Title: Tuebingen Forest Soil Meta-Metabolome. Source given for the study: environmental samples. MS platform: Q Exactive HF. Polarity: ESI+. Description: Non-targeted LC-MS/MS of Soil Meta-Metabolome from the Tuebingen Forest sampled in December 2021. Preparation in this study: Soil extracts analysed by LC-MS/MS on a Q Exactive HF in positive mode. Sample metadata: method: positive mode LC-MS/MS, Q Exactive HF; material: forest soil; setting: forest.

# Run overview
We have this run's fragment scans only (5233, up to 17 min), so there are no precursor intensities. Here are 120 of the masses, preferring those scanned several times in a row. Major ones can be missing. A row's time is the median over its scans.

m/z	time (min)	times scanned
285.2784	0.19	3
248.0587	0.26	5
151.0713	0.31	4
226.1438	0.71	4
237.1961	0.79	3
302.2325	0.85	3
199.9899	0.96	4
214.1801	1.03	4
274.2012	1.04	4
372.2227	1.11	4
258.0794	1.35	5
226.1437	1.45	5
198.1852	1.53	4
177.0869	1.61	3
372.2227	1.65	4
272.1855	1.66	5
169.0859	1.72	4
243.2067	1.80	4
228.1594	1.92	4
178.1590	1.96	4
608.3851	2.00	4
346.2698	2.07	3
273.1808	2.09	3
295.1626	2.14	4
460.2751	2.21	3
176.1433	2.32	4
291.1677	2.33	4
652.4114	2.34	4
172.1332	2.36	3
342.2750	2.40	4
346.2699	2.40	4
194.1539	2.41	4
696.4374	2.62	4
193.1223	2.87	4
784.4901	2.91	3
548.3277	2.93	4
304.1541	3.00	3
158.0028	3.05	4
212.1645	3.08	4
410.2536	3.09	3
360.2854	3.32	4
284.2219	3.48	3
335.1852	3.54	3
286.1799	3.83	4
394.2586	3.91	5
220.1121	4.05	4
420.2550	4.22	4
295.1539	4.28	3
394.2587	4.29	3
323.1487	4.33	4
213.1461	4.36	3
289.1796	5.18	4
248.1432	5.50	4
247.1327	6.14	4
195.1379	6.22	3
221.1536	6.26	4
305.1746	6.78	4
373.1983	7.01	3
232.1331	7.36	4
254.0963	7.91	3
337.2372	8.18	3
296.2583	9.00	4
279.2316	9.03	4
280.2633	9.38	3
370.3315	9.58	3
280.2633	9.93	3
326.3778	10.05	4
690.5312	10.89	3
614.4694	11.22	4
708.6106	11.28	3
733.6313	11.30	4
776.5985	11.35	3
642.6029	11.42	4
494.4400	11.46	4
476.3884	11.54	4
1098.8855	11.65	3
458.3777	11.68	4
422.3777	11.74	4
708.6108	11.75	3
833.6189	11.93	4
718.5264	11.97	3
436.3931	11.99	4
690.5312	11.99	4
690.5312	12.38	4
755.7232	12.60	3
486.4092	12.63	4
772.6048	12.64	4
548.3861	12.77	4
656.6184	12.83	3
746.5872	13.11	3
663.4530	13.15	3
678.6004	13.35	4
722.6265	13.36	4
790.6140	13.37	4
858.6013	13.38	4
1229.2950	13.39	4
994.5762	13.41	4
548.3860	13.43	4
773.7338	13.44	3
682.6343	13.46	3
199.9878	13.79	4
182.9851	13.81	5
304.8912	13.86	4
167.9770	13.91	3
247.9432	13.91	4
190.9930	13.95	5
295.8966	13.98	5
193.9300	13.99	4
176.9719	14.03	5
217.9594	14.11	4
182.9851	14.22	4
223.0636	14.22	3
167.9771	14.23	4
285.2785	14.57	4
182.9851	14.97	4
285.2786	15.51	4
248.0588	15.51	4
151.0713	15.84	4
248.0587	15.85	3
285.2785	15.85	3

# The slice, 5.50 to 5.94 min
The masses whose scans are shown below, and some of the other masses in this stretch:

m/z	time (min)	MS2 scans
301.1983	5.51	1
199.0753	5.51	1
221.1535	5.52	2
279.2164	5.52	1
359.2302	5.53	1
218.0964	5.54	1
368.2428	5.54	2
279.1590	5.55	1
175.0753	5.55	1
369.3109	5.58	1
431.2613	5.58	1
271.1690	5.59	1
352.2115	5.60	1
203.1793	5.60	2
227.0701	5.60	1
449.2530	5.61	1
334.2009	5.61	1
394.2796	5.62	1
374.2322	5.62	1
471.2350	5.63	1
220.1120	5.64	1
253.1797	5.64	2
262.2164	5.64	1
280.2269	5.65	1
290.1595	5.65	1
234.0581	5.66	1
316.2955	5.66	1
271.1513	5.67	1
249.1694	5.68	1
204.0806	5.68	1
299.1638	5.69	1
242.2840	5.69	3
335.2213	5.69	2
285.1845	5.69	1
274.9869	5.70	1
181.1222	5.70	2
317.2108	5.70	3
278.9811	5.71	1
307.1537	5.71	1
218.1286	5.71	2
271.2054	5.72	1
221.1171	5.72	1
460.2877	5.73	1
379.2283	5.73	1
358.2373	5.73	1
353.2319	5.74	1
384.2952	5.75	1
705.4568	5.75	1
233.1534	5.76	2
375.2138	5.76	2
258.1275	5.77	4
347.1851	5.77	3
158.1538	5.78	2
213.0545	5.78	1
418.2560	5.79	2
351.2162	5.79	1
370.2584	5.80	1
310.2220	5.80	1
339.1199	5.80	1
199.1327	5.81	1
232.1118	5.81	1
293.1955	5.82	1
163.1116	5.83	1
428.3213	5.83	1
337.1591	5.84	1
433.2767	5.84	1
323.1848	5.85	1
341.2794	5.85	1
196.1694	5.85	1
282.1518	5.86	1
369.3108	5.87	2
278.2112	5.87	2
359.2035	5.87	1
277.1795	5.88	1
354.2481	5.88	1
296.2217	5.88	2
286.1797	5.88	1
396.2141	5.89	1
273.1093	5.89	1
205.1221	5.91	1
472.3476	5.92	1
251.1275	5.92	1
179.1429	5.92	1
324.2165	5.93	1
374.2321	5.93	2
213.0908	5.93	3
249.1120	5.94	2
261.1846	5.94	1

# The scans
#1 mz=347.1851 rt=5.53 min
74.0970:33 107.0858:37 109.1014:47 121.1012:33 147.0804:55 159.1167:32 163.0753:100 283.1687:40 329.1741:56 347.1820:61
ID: Mass differences fit H2O to 329.1741, CH2O2 + H2O to 283.1687. By mass alone: 147.0804 C10H11O+, 109.1014 C8H13+, 107.0858 C8H11+, 74.0970 C4H12N+. No confident formula. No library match.

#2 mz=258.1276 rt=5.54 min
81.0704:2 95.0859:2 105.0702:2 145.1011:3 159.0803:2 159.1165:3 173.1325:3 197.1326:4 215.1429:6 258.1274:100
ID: By mass alone: 105.0702 C8H9+, 95.0859 C7H11+, 81.0704 C6H9+. No confident formula. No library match.

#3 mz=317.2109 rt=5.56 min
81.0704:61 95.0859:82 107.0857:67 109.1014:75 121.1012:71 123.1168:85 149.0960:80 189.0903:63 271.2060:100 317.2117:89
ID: Likely formula C20H28O3 ([M+H]+, ion C20H29O3+). (p = 0.84).
Candidates for C20H28O3 [M+H]+, with the chance of each:
- C=CC1(C)CC2CCC3C(C)(C(=O)O)CCCC3(C)C2=CC1=O (0.20)
- CC(C)c1ccc2c(c1)C(O)CC1C(C)(C(=O)O)CCCC21C (0.09)
- 12-hydroxy-kaura-9(11),16-dien-18-oic acid, C=C1CC23CCC4C(C)(C(=O)O)CCCC4(C)C2=CC(O)C1C3 (0.07)
- C=C1C(=O)C23CCC4C(C)(C(=O)O)CCCC4(C)C2CCC1C3 (0.03)
- CC(C)C1=CCC2C(=CCC3C(C)(C(=O)O)CCCC23C)C1=O (0.03)
- not listed (0.58)
Peaks:
- 81.0704 C6H9+
- 95.0859 C7H11+
- 107.0857 C8H11+
- 109.1014 C8H13+
- 123.1168 C9H15+ (C11H14O3 lost)
- 149.0960 C10H13O+ (C10H16O2 lost)
- 271.2060 C19H27O+ (CH2O2 lost)
- 317.2117 precursor

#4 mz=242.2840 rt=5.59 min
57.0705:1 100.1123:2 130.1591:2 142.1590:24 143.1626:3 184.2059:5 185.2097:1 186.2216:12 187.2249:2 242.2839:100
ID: Tetrabutylammonium, CCCC[N+](CCCC)(CCCC)CCCC; C16H36N, [M]+. No standard was run. (p = 0.97). Likely class: Organonitrogen compounds.
Candidates for C16H36N [M]+, with the chance of each:
- Tetrabutylammonium, CCCC[N+](CCCC)(CCCC)CCCC (0.97)
- not listed (0.03)
Peaks:
- 57.0705 C4H9+ (C12H27N lost)
- 100.1123 C6H14N+ (C10H22 lost)
- 130.1591 C8H20N+ (C8H16 lost)
- 142.1590 C9H20N+ (C7H16 lost)
- 184.2059 C12H26N+ (C4H10 lost)
- 186.2216 C12H28N+ (C4H8 lost)
- 242.2839 precursor

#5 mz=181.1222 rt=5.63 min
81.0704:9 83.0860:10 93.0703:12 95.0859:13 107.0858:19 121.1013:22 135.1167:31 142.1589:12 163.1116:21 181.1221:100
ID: Likely Dihydroactinidiolide, CC1(C)CCCC2(C)OC(=O)C=C12 (C11H16O2, [M+H]+). (p = 0.79).
Candidates for C11H16O2 [M+H]+, with the chance of each:
- Dihydroactinidiolide, CC1(C)CCCC2(C)OC(=O)C=C12 (0.79)
- not listed (0.21)
Peaks:
- 81.0704 C6H9+ (C5H8O2 lost)
- 83.0860 C6H11+ (C5H6O2 lost)
- 93.0703 C7H9+ (C4H8O2 lost)
- 95.0859 C7H11+ (C4H6O2 lost)
- 107.0858 C8H11+ (C3H6O2 lost)
- 135.1167 C10H15+ (CH2O2 lost)
- 163.1116 C11H15O+ (H2O lost)
- 181.1221 precursor

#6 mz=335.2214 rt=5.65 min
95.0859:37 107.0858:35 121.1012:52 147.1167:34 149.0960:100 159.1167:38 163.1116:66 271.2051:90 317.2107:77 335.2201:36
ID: Likely formula C20H30O4 ([M+H]+, ion C20H31O4+). (p = 0.90).
Candidates for C20H30O4 [M+H]+, with the chance of each:
- CC1(C(=O)O)CCCC2(C)C3CCC4CC3(CCC12)CC4C(=O)O (0.07)
- C=CC1(C)CC(O)C2(CCC3C(C)(C(=O)O)CCCC3(C)C2=O)C1 (0.07)
- not listed (0.86)
Peaks:
- 95.0859 C7H11+
- 107.0858 C8H11+
- 149.0960 C10H13O+ (C10H18O3 lost)
- 163.1116 C11H15O+ (C9H16O3 lost)
- 271.2051 C19H27O+ (CH2O2 + H2O lost)
- 317.2107 C20H29O3+ (H2O lost)
- 335.2201 precursor

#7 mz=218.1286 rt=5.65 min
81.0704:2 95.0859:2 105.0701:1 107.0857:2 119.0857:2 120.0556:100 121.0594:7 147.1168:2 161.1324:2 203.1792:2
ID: Likely formula C12H15N3O ([M+H]+, ion C12H16N3O+). (p = 0.81).
Peaks:
- 120.0556 C6H6N3+ (C6H10O lost)

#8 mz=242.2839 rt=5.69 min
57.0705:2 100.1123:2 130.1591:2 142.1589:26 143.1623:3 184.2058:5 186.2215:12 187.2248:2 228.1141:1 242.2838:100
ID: Tetrabutylammonium, CCCC[N+](CCCC)(CCCC)CCCC; C16H36N, [M]+. No standard was run. (p = 0.96).
Candidates for C16H36N [M]+, with the chance of each:
- Tetrabutylammonium, CCCC[N+](CCCC)(CCCC)CCCC (0.96)
- not listed (0.04)
Peaks:
- 57.0705 C4H9+ (C12H27N lost)
- 100.1123 C6H14N+ (C10H22 lost)
- 130.1591 C8H20N+ (C8H16 lost)
- 142.1589 C9H20N+ (C7H16 lost)
- 184.2058 C12H26N+ (C4H10 lost)
- 186.2215 C12H28N+ (C4H8 lost)
- 242.2838 precursor

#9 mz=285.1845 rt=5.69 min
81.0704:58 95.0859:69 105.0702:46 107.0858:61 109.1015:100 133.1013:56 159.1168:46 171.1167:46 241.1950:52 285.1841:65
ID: The ion is C19H25O2+. (p = 1.00).
Peaks:
- 81.0704 C6H9+
- 95.0859 C7H11+ (C12H14O2 lost)
- 105.0702 C8H9+ (C11H16O2 lost)
- 107.0858 C8H11+ (C11H14O2 lost)
- 109.1015 C8H13+ (C11H12O2 lost)
- 171.1167 C13H15+ (C6H10O2 lost)
- 241.1950 C18H25+ (CO2 lost)
- 285.1841 precursor

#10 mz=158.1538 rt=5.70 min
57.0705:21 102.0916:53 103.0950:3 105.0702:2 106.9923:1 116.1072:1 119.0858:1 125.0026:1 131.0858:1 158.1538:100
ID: Likely formula C9H19NO ([M+H]+, ion C9H20NO+). (p = 0.97).
Peaks:
- 57.0705 C4H9+ (C5H11NO lost)
- 102.0916 C5H12NO+ (C4H8 lost)
- 158.1538 precursor

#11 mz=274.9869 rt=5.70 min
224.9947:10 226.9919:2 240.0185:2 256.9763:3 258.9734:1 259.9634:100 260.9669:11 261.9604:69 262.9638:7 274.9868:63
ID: Likely inorganic or metal-containing ion. (p = 0.65)

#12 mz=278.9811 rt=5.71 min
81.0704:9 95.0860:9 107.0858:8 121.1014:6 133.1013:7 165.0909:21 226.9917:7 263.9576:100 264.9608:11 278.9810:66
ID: No confident formula. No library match.

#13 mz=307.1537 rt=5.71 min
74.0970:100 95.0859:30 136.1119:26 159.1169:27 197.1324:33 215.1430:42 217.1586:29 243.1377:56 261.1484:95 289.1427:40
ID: Likely formula C17H22O5 ([M+H]+, ion C17H23O5+). (p = 0.72).
Candidates for C17H22O5 [M+H]+, with the chance of each:
- Tenulin, CC1CC2OC(=O)C3(C)C2C(OC3(C)O)C2(C)C(=O)C=CC12 (0.12)
- CC1CCC23C4C(=O)OC2(C1)OC1OC(=O)C4C1(C)C3(C)C (0.07)
- CC(C)(C)C1C2OC(=O)C1C1(C)CC3OC34C(=O)OC2C14C (0.06)
- not listed (0.75)
Peaks:
- 95.0859 C7H11+
- 197.1324 C15H17+ (C2H6O5 lost)
- 215.1430 C15H19O+ (C2H4O4 lost)
- 217.1586 C15H21O+ (C2H2O4 lost)
- 243.1377 C16H19O2+ (CH2O2 + H2O lost)
- 261.1484 C16H21O3+ (CH2O2 lost)

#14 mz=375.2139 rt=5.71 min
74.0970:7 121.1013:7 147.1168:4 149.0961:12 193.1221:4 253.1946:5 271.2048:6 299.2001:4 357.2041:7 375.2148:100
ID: Likely formula C20H32O5 ([M+Na]+, ion C20H32NaO5+). (p = 0.96).
Peaks:
- 149.0961 C10H13O+
- 193.1221 C12H17O2+ (C8H15NaO3 lost)
- 253.1946 C19H25+
- 299.2001 C20H27O2+
- 357.2041 C20H30NaO4+ (H2O lost)
- 375.2148 precursor

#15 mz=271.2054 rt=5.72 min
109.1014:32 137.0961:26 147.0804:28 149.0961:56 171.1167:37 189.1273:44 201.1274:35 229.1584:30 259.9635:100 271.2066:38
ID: The ion is C19H27O+. (p = 1.00).
Peaks:
- 109.1014 C8H13+ (C11H14O lost)
- 137.0961 C9H13O+ (C10H14 lost)
- 147.0804 C10H11O+ (C9H16 lost)
- 149.0961 C10H13O+ (C9H14 lost)
- 171.1167 C13H15+ (C6H12O lost)
- 189.1273 C13H17O+ (C6H10 lost)
- 201.1274 C14H17O+ (C5H10 lost)
- 229.1584 C16H21O+ (C3H6 lost)
- 271.2066 precursor

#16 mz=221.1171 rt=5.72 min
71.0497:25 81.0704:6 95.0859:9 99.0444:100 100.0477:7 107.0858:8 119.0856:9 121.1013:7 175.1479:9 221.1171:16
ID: The ion is C13H17O3+. Possibly formed in the source. (p = 0.92).
Peaks:
- 71.0497 C4H7O+ (C9H10O2 lost)
- 81.0704 C6H9+ (C7H8O3 lost)
- 95.0859 C7H11+ (C6H6O3 lost)
- 99.0444 C5H7O2+ (C8H10O lost)
- 107.0858 C8H11+ (C5H6O3 lost)
- 119.0856 C9H11+ (C4H6O3 lost)
- 221.1171 precursor

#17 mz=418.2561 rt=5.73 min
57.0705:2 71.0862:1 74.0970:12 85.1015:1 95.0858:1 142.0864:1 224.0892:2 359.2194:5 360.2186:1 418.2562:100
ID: Tentative composition C22H37NNaO5+. Another ion of the same compound would help confirm this. (p = 0.70).
Peaks:
- 57.0705 C4H9+
- 71.0862 C5H11+
- 74.0970 C4H12N+
- 85.1015 C6H13+
- 95.0858 C7H11+
- 142.0864 C7H12NO2+
- 224.0892 C9H15NNaO4+ (C13H22O lost)
- 359.2194 C20H32NaO4+ (C2H5NO lost)
- 418.2562 precursor

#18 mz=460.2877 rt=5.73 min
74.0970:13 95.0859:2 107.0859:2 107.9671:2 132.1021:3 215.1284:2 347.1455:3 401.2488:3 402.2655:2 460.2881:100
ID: By mass alone: 132.1021 C6H14NO2+, 107.0859 C8H11+, 95.0859 C7H11+, 74.0970 C4H12N+. No confident formula. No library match.

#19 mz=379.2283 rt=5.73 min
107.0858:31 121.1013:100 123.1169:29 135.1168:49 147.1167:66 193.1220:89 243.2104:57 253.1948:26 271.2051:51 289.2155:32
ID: By mass alone: 135.1168 C10H15+, 123.1169 C9H15+, 107.0858 C8H11+. No confident formula. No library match.

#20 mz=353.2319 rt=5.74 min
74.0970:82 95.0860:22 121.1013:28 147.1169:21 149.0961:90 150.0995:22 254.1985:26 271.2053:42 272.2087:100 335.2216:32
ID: Appears at about the same time as scan 14, and the two masses fit one molecule, C20H32O5, as [M+Na]+ there and [M+H]+ here. That would make the ion C20H33O5+.
Peaks:
- 95.0860 C7H11+
- 149.0961 C10H13O+
- 271.2053 C19H27O+
- 335.2216 C20H31O4+ (H2O lost)

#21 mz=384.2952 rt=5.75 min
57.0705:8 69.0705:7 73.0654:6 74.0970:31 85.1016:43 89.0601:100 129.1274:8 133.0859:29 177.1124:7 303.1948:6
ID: The ion is C18H42NO7+. (p = 0.99).
Peaks:
- 57.0705 C4H9+
- 69.0705 C5H9+
- 73.0654 C4H9O+
- 85.1016 C6H13+
- 89.0601 C4H9O2+
- 129.1274 C8H17O+
- 177.1124 C8H17O4+

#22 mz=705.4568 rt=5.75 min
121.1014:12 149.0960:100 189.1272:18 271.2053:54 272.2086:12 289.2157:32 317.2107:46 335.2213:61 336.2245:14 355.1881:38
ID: The ion is C40H65O10+. (p = 0.99).
Peaks:
- 149.0960 C10H13O+
- 189.1272 C13H17O+
- 271.2053 C19H27O+
- 289.2157 C19H29O2+
- 317.2107 C20H29O3+
- 335.2213 C20H31O4+

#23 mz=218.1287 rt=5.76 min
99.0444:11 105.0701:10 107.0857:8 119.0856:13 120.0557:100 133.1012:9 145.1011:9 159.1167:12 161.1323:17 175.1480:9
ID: Tentative composition C12H16N3O+. (p = 0.59).
Peaks:
- 105.0701 C8H9+ (C4H7N3O lost)
- 107.0857 C8H11+ (C4H5N3O lost)
- 119.0856 C9H11+ (C3H5N3O lost)
- 120.0557 C6H6N3+ (C6H10O lost)

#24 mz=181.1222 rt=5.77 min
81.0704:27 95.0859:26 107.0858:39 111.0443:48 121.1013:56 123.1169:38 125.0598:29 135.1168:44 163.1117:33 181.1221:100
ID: The ion is C11H17O2+. (p = 1.00).
Peaks:
- 81.0704 C6H9+ (C5H8O2 lost)
- 95.0859 C7H11+ (C4H6O2 lost)
- 107.0858 C8H11+ (C3H6O2 lost)
- 111.0443 C6H7O2+ (C5H10 lost)
- 123.1169 C9H15+ (C2H2O2 lost)
- 125.0598 C7H9O2+ (C4H8 lost)
- 135.1168 C10H15+ (CH2O2 lost)
- 163.1117 C11H15O+ (H2O lost)
- 181.1221 precursor

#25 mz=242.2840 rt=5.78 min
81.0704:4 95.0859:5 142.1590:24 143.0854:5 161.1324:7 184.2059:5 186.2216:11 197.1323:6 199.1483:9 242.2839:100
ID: The ion is C16H36N+.

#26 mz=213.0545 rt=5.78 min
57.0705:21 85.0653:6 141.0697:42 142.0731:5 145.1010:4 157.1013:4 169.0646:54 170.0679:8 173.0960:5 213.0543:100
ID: [M+H]+ of C13H8O3; best candidate, uncertain: urolithin B, O=c1oc2cc(O)ccc2c2ccccc12. (p = 0.57).
Candidates for C13H8O3 [M+H]+, with the chance of each:
- urolithin B, O=c1oc2cc(O)ccc2c2ccccc12 (0.57)
- benzo[d][1,2]benzodioxepin-7-one, O=C1OOc2ccccc2-c2ccccc21 (0.05)
- 4-methylindeno[1,2-b]pyran-2,5-dione, Cc1cc(=O)oc2c1C(=O)c1ccccc1-2 (0.03)
- not listed (0.35)
Peaks:
- 141.0697 C11H9+ (C2O3 lost)
- 169.0646 C12H9O+ (CO2 lost)
- 213.0543 precursor

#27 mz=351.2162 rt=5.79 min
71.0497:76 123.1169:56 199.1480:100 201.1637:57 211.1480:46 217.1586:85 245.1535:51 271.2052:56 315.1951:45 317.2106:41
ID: Likely formula C20H30O5 ([M+H]+, ion C20H31O5+). A better scan would help confirm this. (p = 0.78).
Peaks:
- 71.0497 C4H7O+
- 123.1169 C9H15+
- 199.1480 C15H19+ (C5H12O5 lost)
- 201.1637 C15H21+ (C5H10O5 lost)
- 217.1586 C15H21O+ (C5H10O4 lost)
- 245.1535 C16H21O2+ (C4H10O3 lost)
- 271.2052 C19H27O+ (CH4O4 lost)
- 315.1951 C20H27O3+ (2 H2O lost)

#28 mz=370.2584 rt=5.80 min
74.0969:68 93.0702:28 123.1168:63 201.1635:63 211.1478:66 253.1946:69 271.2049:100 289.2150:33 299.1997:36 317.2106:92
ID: Comes out with scan 14, and together they fit one molecule, C20H32O5, as [M+Na]+ there and [M+NH4]+ here. That would make the ion C20H36NO5+.
Peaks:
- 93.0702 C7H9+
- 123.1168 C9H15+
- 201.1635 C15H21+
- 253.1946 C19H25+
- 317.2106 C20H29O3+ (2 H2O + NH3 lost)

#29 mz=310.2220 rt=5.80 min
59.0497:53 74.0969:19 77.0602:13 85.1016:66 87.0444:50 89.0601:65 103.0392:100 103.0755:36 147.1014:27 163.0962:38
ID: Likely formula C14H28O6 ([M+NH4]+, ion C14H32NO6+). (p = 1.00).
Peaks:
- 59.0497 C3H7O+
- 77.0602 C3H9O2+
- 85.1016 C6H13+
- 87.0444 C4H7O2+
- 89.0601 C4H9O2+
- 103.0392 C4H7O3+
- 103.0755 C5H11O2+
- 147.1014 C7H15O3+ (C7H17NO3 lost)
- 163.0962 C7H15O4+ (C7H17NO2 lost)

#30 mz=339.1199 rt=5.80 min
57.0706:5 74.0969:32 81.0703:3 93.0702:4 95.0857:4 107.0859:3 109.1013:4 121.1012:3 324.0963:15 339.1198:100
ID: By mass alone: 109.1013 C8H13+, 107.0859 C8H11+, 95.0857 C7H11+, 93.0702 C7H9+, 81.0703 C6H9+, 74.0969 C4H12N+. No confident formula. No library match.

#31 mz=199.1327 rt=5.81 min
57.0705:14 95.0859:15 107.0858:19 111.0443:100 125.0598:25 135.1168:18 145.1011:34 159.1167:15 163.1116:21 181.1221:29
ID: The ion is C11H19O3+. (p = 1.00).
Peaks:
- 57.0705 C4H9+ (C7H10O3 lost)
- 95.0859 C7H11+ (C4H8O3 lost)
- 107.0858 C8H11+ (C3H8O3 lost)
- 111.0443 C6H7O2+ (C5H12O lost)
- 125.0598 C7H9O2+ (C4H10O lost)
- 135.1168 C10H15+ (CH2O2 + H2O lost)
- 163.1116 C11H15O+ (2 H2O lost)
- 181.1221 C11H17O2+ (H2O lost)

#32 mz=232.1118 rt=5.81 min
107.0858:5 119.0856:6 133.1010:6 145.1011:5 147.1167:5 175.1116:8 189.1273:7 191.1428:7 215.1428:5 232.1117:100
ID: By mass alone: 107.0858 C8H11+. No confident formula. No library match.

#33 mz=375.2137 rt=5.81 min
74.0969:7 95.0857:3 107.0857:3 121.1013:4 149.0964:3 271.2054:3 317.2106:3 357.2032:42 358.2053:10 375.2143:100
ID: Likely formula C20H32O5 ([M+Na]+, ion C20H32NaO5+). (p = 0.98).
Peaks:
- 95.0857 C7H11+
- 107.0857 C8H11+
- 149.0964 C10H13O+
- 271.2054 C19H27O+
- 317.2106 C20H29O3+
- 357.2032 C20H30NaO4+ (H2O lost)
- 375.2143 precursor

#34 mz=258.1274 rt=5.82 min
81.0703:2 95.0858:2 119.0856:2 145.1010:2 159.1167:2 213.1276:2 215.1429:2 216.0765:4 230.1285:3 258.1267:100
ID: By mass alone: 119.0856 C9H11+, 95.0858 C7H11+, 81.0703 C6H9+. No confident formula. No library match.

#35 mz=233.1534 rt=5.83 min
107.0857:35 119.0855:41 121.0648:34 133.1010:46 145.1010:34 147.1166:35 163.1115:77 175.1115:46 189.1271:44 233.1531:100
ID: The ion is C15H21O2+. (p = 1.00).
Candidates, with the chance of each:
- C=C1C(=O)OC2CC3(C)CCCC(=C)C3CC12 as [M+H]+ (0.13)
- Nardosinone, CC1CCC=C2C(=O)CC3OOC(C)(C)C3C21C as [M+H-H2O]+ (0.06)
- not listed (0.81)
Peaks:
- 107.0857 C8H11+ (C7H10O2 lost)
- 119.0855 C9H11+ (C6H10O2 lost)
- 121.0648 C8H9O+ (C7H12O lost)
- 163.1115 C11H15O+ (C4H6O lost)
- 175.1115 C12H15O+ (C3H6O lost)
- 189.1271 C13H17O+ (C2H4O lost)
- 233.1531 precursor

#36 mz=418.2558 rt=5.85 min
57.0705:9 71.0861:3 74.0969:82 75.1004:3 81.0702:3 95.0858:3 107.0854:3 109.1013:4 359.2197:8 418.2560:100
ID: Tentative composition C22H37NNaO5+. Another ion of the same compound would help confirm this. (p = 0.50).
Peaks:
- 57.0705 C4H9+
- 71.0861 C5H11+
- 74.0969 C4H12N+
- 109.1013 C8H13+
- 359.2197 C20H32NaO4+ (C2H5NO lost)
- 418.2560 precursor

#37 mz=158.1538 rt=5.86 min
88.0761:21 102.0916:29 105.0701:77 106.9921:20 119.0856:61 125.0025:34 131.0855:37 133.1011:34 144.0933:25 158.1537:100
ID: Tentative composition C9H20NO+. Some main peaks are unassigned, so the spectrum may be mixed.

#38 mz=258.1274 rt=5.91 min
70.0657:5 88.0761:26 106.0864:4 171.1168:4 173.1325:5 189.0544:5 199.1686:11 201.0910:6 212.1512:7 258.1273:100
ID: By mass alone: 106.0864 C4H12NO2+, 88.0761 C4H10NO+, 70.0657 C4H8N+. No confident formula. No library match.

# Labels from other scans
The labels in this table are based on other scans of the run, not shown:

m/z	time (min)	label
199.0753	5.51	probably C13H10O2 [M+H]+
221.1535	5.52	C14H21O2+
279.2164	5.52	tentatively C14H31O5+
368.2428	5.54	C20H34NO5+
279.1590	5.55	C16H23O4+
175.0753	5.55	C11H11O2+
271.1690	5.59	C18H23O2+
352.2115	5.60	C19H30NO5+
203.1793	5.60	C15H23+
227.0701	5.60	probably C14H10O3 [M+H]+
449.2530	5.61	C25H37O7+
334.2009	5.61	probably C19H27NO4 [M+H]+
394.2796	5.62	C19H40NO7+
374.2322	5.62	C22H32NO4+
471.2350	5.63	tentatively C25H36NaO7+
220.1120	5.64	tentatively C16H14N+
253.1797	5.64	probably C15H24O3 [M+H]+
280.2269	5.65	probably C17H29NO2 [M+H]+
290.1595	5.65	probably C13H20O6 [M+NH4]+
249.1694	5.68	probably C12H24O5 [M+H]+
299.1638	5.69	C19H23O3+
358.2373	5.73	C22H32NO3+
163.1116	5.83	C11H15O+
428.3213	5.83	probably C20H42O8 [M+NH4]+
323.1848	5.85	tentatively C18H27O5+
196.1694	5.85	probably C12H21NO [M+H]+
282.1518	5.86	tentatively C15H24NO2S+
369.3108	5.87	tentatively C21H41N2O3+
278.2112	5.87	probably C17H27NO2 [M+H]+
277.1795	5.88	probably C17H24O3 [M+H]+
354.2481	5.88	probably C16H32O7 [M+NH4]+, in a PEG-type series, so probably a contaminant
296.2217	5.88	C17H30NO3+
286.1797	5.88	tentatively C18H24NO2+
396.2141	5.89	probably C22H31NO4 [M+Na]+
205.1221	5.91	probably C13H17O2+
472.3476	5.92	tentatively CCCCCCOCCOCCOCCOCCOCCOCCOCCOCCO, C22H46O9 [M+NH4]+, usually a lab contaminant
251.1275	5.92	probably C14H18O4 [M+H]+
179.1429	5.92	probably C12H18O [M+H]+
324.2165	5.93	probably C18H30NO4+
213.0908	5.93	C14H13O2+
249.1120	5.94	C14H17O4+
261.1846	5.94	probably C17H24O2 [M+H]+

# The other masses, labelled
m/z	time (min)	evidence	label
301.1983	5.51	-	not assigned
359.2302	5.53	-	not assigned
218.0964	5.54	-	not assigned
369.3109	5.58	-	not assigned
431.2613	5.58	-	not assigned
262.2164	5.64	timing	probably [M+H-H2O]+ of the molecule that gives 280.2269 (C17H29NO2)
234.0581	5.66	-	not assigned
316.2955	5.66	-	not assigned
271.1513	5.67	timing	probably [M+Na]+ of the molecule that gives 249.1694 (C12H24O5)
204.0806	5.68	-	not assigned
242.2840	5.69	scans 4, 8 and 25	Tetrabutylammonium, C16H36N [M]+, usually a lab contaminant
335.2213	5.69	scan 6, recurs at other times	probably C20H30O4 [M+H]+ (perhaps background, or a peak's tail)
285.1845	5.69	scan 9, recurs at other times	C19H25O2+ (perhaps background, or a peak's tail)
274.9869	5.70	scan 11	probably an inorganic or metal-containing ion
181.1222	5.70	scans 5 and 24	likely Dihydroactinidiolide, C11H16O2 [M+H]+
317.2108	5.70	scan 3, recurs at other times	probably C20H28O3 [M+H]+ (perhaps background, or a peak's tail)
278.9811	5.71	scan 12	not assigned
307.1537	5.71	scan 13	probably C17H22O5 [M+H]+
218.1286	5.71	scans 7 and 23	probably C12H15N3O [M+H]+
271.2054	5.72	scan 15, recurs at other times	C19H27O+ (perhaps background, or a peak's tail)
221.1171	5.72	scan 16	probably C13H17O3+
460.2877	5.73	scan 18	not assigned
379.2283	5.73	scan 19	not assigned
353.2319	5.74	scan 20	probably C20H32O5 [M+H]+
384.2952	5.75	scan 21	C18H42NO7+
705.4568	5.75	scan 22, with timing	probably [2M+H]+ of the molecule that gives 353.2319 (C20H32O5)
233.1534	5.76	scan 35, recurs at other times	C15H21O2+ (perhaps background, or a peak's tail)
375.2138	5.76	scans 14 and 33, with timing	probably [M+Na]+ of the molecule that gives 353.2319 (C20H32O5)
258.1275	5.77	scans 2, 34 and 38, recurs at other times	not assigned (perhaps background, or a peak's tail)
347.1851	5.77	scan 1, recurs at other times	not assigned (perhaps background, or a peak's tail)
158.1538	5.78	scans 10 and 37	probably C9H19NO [M+H]+
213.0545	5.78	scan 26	tentatively urolithin B, C13H8O3 [M+H]+
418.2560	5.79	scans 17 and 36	tentatively C22H37NNaO5+
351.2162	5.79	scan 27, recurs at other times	probably C20H30O5 [M+H]+ (perhaps background, or a peak's tail)
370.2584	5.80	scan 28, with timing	probably [M+NH4]+ of the molecule that gives 353.2319 (C20H32O5)
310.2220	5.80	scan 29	probably C14H28O6 [M+NH4]+, in a PEG-type series, so probably a contaminant
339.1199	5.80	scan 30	not assigned
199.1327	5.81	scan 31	C11H19O3+
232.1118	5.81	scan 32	not assigned
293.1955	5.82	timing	probably [M+H]+ of the molecule that gives 310.2220 (C14H28O6), in a PEG-type series, so probably a contaminant
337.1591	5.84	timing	probably [M+2Na-H]+ of the molecule that gives 310.2220 (C14H28O6), in a PEG-type series, so probably a contaminant
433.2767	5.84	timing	probably [M+Na]+ of the molecule that gives 428.3213 (C20H42O8)
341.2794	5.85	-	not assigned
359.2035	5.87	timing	probably [M+Na]+ of the molecule that gives 354.2481 (C16H32O7), in a PEG-type series, so probably a contaminant
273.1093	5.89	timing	probably [M+Na]+ of the molecule that gives 251.1275 (C14H18O4)
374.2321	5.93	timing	probably [M+H]+ of the molecule that gives 396.2141 (C22H31NO4)

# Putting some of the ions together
- At 5.65 min, 2 masses probably come from one molecule, C17H29NO2: 280.2269 [M+H]+ and 262.2164 [M+H-H2O]+.
- At 5.68 min, 2 masses probably come from one molecule, C12H24O5: 249.1694 [M+H]+ and 271.1513 [M+Na]+.
- At 5.74 min, 4 masses probably come from one molecule, C20H32O5: 353.2319 [M+H]+, 375.2138 [M+Na]+, 370.2584 [M+NH4]+ and 705.4568 [2M+H]+.
- At 5.80 min, 3 masses probably come from one molecule, C14H28O6, in a PEG-type series, so probably a contaminant: 310.2220 [M+NH4]+, 293.1955 [M+H]+ and 337.1591 [M+2Na-H]+.
- At 5.83 min, 2 masses probably come from one molecule, C20H42O8: 428.3213 [M+NH4]+ and 433.2767 [M+Na]+.
- At 5.88 min, 2 masses probably come from one molecule, C16H32O7, in a PEG-type series, so probably a contaminant: 354.2481 [M+NH4]+ and 359.2035 [M+Na]+.
- At 5.89 min, 2 masses probably come from one molecule, C22H31NO4: 396.2141 [M+Na]+ and 374.2321 [M+H]+.
- At 5.92 min, 2 masses probably come from one molecule, C14H18O4: 251.1275 [M+H]+ and 273.1093 [M+Na]+.